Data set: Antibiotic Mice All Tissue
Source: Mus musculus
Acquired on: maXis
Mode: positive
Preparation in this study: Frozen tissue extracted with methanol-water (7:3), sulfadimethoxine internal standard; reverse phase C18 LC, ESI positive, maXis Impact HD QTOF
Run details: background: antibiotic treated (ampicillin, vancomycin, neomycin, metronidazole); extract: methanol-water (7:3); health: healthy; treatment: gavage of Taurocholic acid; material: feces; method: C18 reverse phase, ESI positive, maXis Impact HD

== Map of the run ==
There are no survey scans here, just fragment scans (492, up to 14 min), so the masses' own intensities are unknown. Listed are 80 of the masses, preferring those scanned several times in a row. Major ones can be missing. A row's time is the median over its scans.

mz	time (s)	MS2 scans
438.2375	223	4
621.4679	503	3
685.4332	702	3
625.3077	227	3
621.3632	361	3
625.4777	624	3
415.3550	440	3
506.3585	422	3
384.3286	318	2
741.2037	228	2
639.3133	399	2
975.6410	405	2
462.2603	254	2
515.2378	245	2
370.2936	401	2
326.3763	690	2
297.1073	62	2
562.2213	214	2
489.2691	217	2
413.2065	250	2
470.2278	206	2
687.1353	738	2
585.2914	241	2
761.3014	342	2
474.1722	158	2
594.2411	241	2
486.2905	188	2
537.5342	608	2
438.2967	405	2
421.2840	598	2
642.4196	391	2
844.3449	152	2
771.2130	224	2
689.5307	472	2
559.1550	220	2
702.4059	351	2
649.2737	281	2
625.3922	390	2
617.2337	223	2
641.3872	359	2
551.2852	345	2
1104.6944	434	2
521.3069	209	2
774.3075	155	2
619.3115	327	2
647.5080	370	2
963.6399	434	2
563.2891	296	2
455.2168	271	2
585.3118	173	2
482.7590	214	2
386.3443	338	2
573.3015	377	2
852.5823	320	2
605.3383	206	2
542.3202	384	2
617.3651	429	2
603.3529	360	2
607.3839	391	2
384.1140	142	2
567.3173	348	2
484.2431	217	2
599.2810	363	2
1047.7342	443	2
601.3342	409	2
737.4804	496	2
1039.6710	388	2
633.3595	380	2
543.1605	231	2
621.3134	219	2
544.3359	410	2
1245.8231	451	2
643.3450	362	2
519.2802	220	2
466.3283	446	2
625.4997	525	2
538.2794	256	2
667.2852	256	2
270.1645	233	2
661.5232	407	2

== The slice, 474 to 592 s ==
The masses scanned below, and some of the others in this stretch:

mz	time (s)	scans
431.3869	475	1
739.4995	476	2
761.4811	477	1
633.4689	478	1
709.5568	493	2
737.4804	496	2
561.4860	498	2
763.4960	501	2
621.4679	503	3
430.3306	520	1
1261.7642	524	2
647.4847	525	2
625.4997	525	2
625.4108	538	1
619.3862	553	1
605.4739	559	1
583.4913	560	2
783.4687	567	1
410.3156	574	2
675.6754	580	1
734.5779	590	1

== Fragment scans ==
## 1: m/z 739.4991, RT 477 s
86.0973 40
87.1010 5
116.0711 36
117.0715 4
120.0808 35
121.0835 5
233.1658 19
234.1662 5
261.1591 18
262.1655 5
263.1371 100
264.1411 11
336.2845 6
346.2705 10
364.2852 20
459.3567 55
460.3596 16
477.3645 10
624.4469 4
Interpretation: Likely formula C42H66N4O7 ([M+H]+, ion C42H67N4O7+).
Assigned peaks: 86.0973 = C5H12N+ | 116.0711 = C5H10NO2+ | 120.0808 = C8H10N+ | 233.1658 = C14H21N2O+ | 261.1591 = C15H21N2O2+ | 336.2845 = C16H38N3O4+ | 346.2705 = C17H36N3O4+ | 364.2852 = C22H38NO3+ | 459.3567 = C28H47N2O3+ | 477.3645 = C23H49N4O6+

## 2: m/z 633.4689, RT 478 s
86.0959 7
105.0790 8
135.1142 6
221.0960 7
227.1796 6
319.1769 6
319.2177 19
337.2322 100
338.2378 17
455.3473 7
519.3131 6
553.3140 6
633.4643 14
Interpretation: Ion formula probably C36H66NaO7+. This scan alone may not settle the call.

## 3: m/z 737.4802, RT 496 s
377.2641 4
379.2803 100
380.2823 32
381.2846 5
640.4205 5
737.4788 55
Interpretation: Likely formula C40H66N4O7 ([M+Na]+, ion C40H66N4NaO7+). This ion alone may not settle the call.

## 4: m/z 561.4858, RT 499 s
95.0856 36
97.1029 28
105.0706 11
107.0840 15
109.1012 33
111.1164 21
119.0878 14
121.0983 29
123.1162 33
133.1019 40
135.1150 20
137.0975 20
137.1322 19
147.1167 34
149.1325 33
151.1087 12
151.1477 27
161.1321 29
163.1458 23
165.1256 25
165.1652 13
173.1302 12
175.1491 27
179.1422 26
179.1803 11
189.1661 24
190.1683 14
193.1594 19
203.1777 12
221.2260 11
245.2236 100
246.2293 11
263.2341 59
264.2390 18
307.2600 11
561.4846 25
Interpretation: The ion is C36H65O4+. This scan alone may not settle the call.

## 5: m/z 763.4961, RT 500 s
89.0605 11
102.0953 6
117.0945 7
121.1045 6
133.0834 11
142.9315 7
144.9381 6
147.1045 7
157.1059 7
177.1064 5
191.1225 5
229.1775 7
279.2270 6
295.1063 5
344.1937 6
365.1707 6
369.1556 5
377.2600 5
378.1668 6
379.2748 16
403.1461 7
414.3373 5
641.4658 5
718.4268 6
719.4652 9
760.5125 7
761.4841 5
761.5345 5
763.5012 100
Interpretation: Ion formula probably C40H73N2NaO8P+. This ion alone may not settle the call.

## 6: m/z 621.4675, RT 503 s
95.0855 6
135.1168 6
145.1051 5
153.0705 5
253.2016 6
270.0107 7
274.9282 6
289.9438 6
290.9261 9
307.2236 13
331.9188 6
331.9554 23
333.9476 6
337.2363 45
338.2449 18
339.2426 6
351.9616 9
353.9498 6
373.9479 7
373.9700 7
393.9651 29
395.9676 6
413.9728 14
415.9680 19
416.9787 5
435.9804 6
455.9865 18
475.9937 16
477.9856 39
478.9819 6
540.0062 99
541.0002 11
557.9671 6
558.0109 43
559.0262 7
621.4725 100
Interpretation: Ion formula probably C35H66NaO7+. This scan alone may not settle the call. Some main peaks are unassigned, so the spectrum may be mixed.

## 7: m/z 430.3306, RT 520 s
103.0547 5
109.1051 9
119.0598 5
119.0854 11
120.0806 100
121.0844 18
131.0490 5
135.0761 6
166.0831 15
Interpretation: Likely formula C27H43NO3 ([M+H]+, ion C27H44NO3+).
Assigned peaks: 103.0547 = C8H7+ | 119.0854 = C9H11+ | 120.0806 = C8H10N+ | 131.0490 = C9H7O+

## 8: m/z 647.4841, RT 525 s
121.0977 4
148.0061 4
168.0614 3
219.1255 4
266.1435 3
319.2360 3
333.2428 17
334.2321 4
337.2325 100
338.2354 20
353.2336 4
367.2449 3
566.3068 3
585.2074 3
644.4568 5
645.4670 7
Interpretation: Ion formula probably C37H68NaO7+. This ion alone may not settle the call.

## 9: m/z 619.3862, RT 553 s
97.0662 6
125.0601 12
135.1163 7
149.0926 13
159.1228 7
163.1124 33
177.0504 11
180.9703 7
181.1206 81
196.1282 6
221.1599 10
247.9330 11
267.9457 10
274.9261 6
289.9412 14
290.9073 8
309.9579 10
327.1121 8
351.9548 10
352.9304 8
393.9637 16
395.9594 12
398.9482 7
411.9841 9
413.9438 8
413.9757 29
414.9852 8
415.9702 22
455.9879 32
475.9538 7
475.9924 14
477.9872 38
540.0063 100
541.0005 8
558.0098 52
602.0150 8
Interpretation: By mass alone: 163.1124 C11H15O+, 135.1163 C10H15+, 125.0601 C7H9O2+. Formula: undetermined. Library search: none.

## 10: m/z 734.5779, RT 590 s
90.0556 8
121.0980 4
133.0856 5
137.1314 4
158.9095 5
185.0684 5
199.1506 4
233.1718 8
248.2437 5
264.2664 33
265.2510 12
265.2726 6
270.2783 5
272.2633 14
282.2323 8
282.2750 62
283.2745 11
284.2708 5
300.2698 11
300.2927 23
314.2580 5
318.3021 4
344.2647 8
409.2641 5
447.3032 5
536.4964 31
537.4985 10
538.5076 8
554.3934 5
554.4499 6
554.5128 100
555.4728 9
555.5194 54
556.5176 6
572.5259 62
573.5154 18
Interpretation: Likely formula C40H79NO10 ([M+H]+, ion C40H80NO10+). Likely class: Fatty Acyls.
Assigned peaks: 90.0556 = C3H8NO2+ | 137.1314 = C10H17+ | 265.2510 = C18H33O+ | 270.2783 = C17H36NO+ | 300.2698 = C21H34N+ | 536.4964 = C38H64O+• | 554.5128 = C34H68NO4+ (C6H12O6 lost) | 572.5259 = C34H70NO5+ (C6H10O5 lost)

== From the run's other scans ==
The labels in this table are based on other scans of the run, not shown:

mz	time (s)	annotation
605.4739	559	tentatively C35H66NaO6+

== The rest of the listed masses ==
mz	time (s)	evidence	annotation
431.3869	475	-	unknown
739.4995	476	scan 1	probably C42H66N4O7 [M+H]+
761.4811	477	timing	probably [M+Na]+ of the molecule that gives 739.4995 (C42H66N4O7)
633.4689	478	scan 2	tentatively C36H66NaO7+
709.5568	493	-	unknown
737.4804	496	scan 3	probably C40H66N4O7 [M+Na]+
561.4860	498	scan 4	probably C36H65O4+
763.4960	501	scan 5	tentatively C40H73N2NaO8P+
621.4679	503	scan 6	tentatively C35H66NaO7+ (the spectrum may be mixed)
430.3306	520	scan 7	probably C27H43NO3 [M+H]+
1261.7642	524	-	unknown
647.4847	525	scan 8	tentatively C37H68NaO7+
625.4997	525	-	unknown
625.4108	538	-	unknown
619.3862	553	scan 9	unknown
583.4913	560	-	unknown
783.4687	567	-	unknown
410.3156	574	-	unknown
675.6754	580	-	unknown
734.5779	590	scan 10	probably C40H79NO10 [M+H]+

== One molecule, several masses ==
- At 476 s, 2 masses probably come from one molecule, C42H66N4O7: 739.4995 [M+H]+ and 761.4811 [M+Na]+.